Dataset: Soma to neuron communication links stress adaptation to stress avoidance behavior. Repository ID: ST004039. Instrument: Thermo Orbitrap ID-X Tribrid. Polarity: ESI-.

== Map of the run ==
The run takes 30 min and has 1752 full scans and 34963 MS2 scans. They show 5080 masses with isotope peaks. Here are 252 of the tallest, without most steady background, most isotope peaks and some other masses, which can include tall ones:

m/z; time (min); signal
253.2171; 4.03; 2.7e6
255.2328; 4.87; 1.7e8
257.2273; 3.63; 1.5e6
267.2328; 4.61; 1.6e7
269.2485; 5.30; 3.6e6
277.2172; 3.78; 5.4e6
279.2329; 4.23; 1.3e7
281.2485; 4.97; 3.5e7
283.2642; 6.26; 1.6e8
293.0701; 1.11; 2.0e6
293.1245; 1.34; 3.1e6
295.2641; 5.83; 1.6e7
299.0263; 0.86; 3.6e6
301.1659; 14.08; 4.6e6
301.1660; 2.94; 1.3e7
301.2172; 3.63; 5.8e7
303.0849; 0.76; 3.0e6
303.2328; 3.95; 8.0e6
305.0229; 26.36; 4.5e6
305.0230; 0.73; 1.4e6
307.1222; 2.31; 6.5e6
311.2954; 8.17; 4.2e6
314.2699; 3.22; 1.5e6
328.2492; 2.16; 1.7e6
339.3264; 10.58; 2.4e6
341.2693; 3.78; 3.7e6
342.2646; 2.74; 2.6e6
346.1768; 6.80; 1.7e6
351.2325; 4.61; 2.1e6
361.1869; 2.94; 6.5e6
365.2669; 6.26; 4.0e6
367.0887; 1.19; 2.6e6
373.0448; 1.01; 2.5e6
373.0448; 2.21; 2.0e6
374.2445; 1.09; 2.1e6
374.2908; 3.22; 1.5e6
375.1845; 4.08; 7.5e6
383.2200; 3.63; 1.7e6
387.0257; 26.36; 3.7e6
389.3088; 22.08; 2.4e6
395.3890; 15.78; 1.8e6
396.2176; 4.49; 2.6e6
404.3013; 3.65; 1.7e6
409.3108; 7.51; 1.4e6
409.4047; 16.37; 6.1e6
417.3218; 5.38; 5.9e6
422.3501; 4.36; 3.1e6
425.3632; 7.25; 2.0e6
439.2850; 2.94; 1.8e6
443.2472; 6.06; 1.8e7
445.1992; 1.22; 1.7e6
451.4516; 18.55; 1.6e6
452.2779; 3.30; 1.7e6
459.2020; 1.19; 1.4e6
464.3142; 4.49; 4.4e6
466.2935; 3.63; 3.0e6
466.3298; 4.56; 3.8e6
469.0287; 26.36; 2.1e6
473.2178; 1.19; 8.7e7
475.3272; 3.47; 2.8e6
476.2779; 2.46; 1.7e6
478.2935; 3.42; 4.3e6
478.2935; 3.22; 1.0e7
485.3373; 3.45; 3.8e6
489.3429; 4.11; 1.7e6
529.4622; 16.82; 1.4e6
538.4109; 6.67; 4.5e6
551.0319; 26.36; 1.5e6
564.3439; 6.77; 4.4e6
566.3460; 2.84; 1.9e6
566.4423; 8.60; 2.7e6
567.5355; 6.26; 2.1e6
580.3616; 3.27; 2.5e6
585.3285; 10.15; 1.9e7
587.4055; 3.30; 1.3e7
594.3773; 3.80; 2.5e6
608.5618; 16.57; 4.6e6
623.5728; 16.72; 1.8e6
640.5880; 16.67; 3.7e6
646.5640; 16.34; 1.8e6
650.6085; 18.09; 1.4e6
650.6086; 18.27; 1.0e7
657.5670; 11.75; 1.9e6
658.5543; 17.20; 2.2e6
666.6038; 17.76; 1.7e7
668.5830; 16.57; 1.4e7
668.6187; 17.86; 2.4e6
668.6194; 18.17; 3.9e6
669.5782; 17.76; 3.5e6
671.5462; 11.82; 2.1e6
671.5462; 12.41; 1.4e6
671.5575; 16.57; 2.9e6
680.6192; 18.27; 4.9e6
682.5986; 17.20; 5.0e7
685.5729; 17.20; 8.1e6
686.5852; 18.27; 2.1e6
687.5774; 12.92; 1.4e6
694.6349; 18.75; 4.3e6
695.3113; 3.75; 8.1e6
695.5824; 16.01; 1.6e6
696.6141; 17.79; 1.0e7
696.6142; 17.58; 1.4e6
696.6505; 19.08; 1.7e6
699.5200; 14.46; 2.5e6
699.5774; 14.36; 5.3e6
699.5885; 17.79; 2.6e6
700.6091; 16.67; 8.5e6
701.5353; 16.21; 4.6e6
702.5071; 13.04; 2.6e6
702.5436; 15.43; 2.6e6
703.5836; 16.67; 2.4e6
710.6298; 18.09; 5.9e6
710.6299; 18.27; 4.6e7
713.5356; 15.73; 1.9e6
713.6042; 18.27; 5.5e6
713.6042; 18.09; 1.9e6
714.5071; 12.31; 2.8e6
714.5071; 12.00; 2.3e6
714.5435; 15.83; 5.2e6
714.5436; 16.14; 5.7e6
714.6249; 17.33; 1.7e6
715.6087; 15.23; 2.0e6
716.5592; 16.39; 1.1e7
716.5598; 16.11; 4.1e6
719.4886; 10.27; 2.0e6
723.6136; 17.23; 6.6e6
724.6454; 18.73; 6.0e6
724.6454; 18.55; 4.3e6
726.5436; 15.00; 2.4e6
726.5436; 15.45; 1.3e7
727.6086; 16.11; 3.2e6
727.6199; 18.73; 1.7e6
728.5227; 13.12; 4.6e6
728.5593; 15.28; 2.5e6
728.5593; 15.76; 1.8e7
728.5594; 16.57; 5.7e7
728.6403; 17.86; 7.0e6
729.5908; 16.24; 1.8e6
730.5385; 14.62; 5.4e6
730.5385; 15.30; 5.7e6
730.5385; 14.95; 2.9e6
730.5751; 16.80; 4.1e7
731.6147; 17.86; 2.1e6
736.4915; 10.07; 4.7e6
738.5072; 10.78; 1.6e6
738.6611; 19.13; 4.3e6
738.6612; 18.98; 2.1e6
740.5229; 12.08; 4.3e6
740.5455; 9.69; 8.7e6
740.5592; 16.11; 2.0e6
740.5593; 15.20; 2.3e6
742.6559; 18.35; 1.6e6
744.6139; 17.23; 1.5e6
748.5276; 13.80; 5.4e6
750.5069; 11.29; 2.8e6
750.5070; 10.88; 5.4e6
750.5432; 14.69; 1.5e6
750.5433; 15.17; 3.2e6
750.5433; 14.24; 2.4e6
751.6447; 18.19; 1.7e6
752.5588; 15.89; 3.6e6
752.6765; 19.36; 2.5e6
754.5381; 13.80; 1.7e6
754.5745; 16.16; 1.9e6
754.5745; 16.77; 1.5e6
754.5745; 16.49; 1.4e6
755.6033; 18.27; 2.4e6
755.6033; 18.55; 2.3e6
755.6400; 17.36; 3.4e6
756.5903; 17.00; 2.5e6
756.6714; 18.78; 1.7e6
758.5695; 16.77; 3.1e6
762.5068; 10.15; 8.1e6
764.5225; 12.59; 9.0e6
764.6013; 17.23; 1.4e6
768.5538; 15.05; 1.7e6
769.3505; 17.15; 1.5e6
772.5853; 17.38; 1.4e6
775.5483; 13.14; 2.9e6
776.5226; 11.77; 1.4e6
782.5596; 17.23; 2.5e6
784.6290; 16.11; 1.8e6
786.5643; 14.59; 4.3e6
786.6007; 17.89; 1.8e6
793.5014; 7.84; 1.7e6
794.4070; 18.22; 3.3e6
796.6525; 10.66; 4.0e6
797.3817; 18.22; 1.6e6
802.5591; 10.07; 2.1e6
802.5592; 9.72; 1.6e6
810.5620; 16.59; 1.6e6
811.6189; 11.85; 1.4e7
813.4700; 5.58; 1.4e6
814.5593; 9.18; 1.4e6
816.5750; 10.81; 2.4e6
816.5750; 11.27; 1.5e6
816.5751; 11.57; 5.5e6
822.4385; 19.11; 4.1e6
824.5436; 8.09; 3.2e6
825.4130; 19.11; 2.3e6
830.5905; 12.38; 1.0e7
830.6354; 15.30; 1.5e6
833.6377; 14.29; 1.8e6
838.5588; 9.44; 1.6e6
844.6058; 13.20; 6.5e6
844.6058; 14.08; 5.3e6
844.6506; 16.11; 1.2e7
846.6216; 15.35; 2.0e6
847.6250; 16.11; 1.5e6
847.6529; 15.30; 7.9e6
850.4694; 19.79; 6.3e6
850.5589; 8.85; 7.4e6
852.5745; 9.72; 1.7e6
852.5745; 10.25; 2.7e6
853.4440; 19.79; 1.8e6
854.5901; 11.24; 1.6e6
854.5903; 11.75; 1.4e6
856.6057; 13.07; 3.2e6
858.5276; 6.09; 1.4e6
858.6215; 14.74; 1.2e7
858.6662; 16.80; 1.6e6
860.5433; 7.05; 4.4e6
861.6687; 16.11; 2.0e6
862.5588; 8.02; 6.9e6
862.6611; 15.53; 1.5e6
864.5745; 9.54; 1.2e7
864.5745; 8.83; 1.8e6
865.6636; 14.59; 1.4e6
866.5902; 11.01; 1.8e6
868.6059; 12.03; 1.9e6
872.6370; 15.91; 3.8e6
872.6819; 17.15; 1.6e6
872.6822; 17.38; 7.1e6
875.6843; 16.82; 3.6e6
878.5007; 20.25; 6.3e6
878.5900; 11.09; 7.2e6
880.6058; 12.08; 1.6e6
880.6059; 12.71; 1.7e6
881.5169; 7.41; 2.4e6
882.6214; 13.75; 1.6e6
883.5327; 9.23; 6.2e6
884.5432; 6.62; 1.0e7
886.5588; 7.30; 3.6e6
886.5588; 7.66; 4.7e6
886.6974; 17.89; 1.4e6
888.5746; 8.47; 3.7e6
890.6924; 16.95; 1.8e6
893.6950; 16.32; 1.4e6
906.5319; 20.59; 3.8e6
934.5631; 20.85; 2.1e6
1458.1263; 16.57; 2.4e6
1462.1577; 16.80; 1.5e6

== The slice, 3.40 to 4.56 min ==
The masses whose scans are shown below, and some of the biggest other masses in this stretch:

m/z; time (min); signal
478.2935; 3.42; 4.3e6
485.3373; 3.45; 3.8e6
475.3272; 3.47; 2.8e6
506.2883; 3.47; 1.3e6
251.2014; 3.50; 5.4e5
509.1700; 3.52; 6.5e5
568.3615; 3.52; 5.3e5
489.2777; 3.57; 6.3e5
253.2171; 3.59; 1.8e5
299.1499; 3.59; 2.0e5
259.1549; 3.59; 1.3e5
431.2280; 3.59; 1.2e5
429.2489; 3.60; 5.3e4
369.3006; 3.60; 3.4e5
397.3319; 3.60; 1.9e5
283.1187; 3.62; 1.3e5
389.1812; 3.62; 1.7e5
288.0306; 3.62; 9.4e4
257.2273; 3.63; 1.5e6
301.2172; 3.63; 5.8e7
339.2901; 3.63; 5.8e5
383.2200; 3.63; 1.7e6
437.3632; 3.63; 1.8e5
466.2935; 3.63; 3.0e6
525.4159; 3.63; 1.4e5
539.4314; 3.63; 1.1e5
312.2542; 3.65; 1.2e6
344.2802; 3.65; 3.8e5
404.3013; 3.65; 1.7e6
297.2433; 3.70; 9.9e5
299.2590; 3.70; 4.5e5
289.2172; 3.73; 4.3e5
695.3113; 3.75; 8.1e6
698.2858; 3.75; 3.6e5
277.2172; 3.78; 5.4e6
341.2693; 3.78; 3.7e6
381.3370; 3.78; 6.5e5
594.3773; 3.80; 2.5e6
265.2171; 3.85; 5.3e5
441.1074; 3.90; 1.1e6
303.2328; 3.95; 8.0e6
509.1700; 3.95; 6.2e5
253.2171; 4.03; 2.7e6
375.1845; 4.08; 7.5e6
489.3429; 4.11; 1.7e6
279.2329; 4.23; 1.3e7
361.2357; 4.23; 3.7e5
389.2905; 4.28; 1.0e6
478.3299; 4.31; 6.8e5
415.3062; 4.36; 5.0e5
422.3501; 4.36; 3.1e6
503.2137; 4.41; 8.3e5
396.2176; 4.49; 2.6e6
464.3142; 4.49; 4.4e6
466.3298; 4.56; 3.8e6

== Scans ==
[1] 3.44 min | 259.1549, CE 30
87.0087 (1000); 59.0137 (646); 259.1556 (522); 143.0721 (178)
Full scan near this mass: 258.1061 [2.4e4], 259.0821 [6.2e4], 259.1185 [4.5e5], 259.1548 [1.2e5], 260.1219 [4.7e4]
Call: The ion is C13H23O5-. Estimated probability 1.00.
Peaks:
  59.0137: C2H3O2-
  87.0087: C3H3O3- (C10H20O2 lost)
  143.0721: C7H11O3- (C6H12O2 lost)
  259.1556: C13H23O5- (precursor)

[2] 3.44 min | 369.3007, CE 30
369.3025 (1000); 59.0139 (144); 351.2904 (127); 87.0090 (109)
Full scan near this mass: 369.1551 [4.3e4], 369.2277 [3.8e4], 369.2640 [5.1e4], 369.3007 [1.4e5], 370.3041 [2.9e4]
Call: Likely formula C22H42O4 ([M-H]-, ion C22H41O4-). Estimated probability 0.95.
Peaks:
  59.0139: C2H3O2-
  87.0090: C3H3O3-
  351.2904: C22H39O3- (H2O lost)
  369.3025: C22H41O4- (precursor)

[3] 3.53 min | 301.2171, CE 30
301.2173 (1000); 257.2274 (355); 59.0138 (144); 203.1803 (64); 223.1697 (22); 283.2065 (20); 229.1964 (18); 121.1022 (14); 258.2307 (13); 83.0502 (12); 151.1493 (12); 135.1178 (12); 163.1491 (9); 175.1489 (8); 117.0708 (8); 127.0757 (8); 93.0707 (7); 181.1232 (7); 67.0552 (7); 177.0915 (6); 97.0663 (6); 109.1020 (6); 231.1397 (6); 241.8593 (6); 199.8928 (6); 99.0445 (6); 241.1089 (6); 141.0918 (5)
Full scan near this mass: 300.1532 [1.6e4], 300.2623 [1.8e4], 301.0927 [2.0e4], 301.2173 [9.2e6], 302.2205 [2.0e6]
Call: Level 3: C20H30O2 | [M-H]- | FA 20:5 or isomer. Compound class: fatty acid.
Peaks:
  59.0138: C2H3O2-
  83.0502: C5H7O-
  135.1178: C10H15- (C10H14O2 lost)
  203.1803: C15H23- (C5H6O2 lost)
  257.2274: C19H29- (CO2 lost)
  301.2173: C20H29O2- (precursor)

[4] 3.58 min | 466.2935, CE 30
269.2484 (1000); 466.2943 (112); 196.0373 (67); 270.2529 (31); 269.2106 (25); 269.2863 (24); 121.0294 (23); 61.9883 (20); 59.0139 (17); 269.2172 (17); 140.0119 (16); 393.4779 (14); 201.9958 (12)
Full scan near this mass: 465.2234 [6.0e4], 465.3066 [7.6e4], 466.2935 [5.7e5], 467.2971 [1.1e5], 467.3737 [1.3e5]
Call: Fragments are those of a lysophosphatidylethanolamine. Mass fits LPE 17:0, C22H46NO7P, as [M-H]-. The spectrum gives chain length, not branching or attachment site.
Peaks:
  196.0373: C5H11NO5P-
  269.2484: C17H33O2- (C5H12NO5P lost)
  466.2943: C22H45NO7P- (precursor)

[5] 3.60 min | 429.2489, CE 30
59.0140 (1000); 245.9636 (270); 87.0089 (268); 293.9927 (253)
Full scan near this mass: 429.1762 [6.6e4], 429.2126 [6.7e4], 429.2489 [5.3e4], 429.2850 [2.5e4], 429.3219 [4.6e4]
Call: The ion is C22H37O8-. Estimated probability 0.91.
Peaks:
  59.0140: C2H3O2-
  87.0089: C3H3O3-

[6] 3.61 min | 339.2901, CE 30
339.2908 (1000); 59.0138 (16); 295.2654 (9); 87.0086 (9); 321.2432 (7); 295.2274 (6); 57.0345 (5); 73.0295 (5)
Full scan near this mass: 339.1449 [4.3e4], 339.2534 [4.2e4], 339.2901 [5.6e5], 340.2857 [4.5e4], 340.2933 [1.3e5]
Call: Likely formula C21H40O3 ([M-H]-, ion C21H39O3-). Estimated probability 0.94.
Peaks:
  57.0345: C3H5O-
  59.0138: C2H3O2-
  73.0295: C3H5O2-
  87.0086: C3H3O3-
  295.2274: C18H31O3- (C3H8 lost)
  339.2908: C21H39O3- (precursor)

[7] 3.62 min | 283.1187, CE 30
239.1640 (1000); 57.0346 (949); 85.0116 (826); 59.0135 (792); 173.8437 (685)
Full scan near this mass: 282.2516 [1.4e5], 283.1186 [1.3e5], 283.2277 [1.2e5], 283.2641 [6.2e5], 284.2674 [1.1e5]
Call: Ion formula probably C14H19O6-. A better scan would help confirm this. The spectrum may be mixed.

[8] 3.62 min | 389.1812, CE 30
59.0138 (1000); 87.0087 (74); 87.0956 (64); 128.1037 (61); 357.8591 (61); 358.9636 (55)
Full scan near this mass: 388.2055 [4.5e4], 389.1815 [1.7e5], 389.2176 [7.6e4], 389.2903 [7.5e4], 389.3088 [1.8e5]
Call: Ion formula probably C18H29O9-. Estimated probability 0.86. The spectrum may be mixed.
Peaks:
  59.0138: C2H3O2-
  87.0087: C3H3O3-

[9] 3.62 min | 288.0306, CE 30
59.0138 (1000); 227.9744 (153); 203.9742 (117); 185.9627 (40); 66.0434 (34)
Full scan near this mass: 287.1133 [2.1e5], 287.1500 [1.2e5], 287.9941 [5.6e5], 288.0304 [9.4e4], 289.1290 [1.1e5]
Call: Formula candidates: C11H12Cl2N3O2- 0.65. The first would be C11H13Cl2N3O2 as [M-H]-. Under C11H12Cl2N3O2-: fragments: 227.9744 C8H4Cl2N3O-, 203.9742 C6H4Cl2N3O-, 59.0138 C2H3O2-. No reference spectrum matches. The spectrum may be mixed.

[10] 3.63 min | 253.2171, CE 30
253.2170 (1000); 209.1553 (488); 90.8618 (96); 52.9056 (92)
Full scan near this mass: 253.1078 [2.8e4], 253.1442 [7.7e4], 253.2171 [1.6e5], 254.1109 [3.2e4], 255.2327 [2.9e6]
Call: Likely formula C16H30O2 ([M-H]-, ion C16H29O2-). Estimated probability 0.74.
Peaks:
  209.1553: C13H21O2- (C3H8 lost)
  253.2170: C16H29O2- (precursor)

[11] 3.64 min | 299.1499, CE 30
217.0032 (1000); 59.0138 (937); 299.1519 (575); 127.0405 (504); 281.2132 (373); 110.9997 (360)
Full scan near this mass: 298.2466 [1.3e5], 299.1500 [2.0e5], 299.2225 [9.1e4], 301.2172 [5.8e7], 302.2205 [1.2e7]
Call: Ion formula probably C15H23O6-. Another ion of the same compound would help confirm this. The spectrum may be mixed.

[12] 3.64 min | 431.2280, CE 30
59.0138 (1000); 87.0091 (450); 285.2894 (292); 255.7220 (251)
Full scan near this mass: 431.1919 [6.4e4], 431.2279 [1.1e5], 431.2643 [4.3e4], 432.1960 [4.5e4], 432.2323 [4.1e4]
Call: Ion formula probably C21H35O9-. Estimated probability 0.51. The spectrum may be mixed.
Peaks:
  59.0138: C2H3O2-
  87.0091: C3H3O3-

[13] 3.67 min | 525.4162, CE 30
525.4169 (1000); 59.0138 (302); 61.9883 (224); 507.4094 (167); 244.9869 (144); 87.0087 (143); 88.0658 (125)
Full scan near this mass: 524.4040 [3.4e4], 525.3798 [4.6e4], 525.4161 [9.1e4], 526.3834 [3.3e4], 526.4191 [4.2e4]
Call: Ion formula probably C31H57O6-. A better scan would help confirm this.

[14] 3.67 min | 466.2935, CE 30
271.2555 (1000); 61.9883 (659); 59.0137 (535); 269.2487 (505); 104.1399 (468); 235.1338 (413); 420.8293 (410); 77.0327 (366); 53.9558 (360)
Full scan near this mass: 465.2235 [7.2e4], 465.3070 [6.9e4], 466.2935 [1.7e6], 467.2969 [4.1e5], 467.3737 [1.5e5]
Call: The ion is C22H45NO7P-. Estimated probability 0.98. Class: Glycerophospholipids. A better scan would help confirm this.
Peaks:
  59.0137: C2H3O2-
  235.1338: C14H19O3-
  269.2487: C17H33O2- (C5H12NO5P lost)

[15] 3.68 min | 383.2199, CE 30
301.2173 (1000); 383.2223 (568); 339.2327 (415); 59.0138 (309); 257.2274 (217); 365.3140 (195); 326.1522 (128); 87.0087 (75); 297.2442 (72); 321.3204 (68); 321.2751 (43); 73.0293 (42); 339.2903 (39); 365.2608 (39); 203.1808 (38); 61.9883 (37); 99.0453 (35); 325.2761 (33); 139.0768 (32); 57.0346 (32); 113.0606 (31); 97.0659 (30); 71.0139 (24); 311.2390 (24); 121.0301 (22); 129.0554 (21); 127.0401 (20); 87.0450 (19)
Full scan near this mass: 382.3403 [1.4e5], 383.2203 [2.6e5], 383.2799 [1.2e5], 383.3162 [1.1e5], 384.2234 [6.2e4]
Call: Appears at about the same time as scan 3, and together they fit one molecule, C20H30O2, as [M-H]- there and [M-H+CH3COONa]- here. From this scan alone: No confident formula. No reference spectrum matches. The spectrum may be mixed.

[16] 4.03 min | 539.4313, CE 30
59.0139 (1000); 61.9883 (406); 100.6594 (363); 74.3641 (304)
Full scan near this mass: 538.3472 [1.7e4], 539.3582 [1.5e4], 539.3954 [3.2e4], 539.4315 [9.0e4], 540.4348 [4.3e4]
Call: Ion formula probably C32H59O6-. A better scan would help confirm this.

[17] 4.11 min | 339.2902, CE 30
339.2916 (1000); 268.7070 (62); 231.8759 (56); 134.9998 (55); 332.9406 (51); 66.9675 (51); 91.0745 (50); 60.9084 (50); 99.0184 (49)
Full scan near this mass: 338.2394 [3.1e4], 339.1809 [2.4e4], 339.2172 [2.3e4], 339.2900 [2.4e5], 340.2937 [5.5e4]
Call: Ion formula probably C21H39O3-.

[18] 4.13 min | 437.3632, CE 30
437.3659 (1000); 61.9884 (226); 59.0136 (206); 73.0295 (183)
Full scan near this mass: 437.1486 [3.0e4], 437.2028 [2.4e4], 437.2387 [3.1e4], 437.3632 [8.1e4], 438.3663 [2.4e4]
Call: Ion formula probably C27H49O4-. Another ion of the same compound would help confirm this. Estimated probability 0.81. The spectrum may be mixed.
Peaks:
  59.0136: C2H3O2-
  73.0295: C3H5O2-
  437.3659: C27H49O4- (precursor)

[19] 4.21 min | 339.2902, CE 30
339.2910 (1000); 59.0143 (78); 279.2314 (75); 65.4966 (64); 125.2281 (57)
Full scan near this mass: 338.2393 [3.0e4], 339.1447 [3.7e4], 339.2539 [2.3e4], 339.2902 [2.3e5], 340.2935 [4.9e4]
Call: The ion is C21H39O3-. A better scan would help confirm this.

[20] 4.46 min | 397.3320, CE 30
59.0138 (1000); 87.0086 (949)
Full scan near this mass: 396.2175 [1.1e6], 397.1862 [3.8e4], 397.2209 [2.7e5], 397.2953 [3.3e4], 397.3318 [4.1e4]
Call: The ion is C24H45O4-. Estimated probability 0.95.
Peaks:
  59.0138: C2H3O2-
  87.0086: C3H3O3-

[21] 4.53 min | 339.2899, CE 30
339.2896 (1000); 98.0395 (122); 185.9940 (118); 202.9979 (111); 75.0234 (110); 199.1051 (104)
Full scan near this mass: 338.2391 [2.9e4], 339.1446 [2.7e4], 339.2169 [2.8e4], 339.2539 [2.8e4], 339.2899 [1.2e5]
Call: Ion formula probably C21H39O3-. A better scan would help confirm this.

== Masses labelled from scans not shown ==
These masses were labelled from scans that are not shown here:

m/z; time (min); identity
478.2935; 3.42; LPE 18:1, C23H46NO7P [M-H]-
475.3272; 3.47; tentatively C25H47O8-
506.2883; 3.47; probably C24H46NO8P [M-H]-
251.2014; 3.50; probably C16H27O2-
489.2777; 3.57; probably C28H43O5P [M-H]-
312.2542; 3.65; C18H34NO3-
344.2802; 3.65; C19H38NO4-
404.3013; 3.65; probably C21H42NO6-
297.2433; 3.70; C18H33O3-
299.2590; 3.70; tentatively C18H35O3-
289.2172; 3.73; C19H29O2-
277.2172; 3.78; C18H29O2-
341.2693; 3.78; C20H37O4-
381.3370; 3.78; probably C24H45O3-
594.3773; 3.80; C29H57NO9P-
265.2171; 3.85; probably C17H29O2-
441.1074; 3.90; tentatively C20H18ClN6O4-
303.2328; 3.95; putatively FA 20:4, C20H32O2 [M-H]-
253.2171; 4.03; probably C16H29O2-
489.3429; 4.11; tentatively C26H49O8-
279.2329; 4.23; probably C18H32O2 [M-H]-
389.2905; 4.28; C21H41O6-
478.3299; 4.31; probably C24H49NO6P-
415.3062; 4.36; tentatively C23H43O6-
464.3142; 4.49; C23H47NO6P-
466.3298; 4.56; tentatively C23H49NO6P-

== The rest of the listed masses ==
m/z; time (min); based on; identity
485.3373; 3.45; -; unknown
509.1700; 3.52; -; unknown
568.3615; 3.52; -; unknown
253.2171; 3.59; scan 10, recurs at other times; probably C16H30O2 [M-H]- (perhaps background, or a peak's tail)
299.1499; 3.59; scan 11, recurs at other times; tentatively C15H23O6- (the spectrum may be mixed) (perhaps background, or a peak's tail)
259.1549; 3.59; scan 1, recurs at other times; C13H23O5- (perhaps background, or a peak's tail)
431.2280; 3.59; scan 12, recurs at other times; tentatively C21H35O9- (the spectrum may be mixed) (perhaps background, or a peak's tail)
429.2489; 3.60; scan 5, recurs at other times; C22H37O8- (perhaps background, or a peak's tail)
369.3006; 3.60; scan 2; probably C22H42O4 [M-H]-
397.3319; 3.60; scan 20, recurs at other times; C24H45O4- (perhaps background, or a peak's tail)
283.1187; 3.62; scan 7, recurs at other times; tentatively C14H19O6- (the spectrum may be mixed) (perhaps background, or a peak's tail)
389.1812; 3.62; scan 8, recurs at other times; tentatively C18H29O9- (the spectrum may be mixed) (perhaps background, or a peak's tail)
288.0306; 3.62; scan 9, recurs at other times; unknown (perhaps background, or a peak's tail)
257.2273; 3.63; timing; probably an in-source fragment of the molecule that gives 301.2172 (tentatively FA 20:5 or an isomer)
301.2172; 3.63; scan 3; tentatively FA 20:5 or an isomer, C20H30O2 [M-H]-
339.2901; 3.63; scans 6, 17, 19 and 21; probably C21H40O3 [M-H]-
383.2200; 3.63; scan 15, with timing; probably [M-H+CH3COONa]- of the molecule that gives 301.2172 (tentatively FA 20:5 or an isomer)
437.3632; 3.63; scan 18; tentatively C27H49O4- (the spectrum may be mixed)
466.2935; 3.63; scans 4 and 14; LPE 17:0, C22H46NO7P [M-H]-
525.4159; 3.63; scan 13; tentatively C31H57O6-
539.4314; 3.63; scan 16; tentatively C32H59O6-
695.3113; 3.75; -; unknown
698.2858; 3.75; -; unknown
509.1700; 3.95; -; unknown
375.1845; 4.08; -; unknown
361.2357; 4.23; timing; probably [M-H+CH3COONa]- of the molecule that gives 279.2329 (C18H32O2)
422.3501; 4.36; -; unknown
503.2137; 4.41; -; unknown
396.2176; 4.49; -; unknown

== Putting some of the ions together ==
- At 3.63 min, 3 masses probably come from one molecule, tentatively FA 20:5 or an isomer (C20H30O2): 301.2172 [M-H]-, 383.2200 [M-H+CH3COONa]- and 257.2273 fragment.
- At 4.23 min, 2 masses probably come from one molecule, C18H32O2: 279.2329 [M-H]- and 361.2357 [M-H+CH3COONa]-.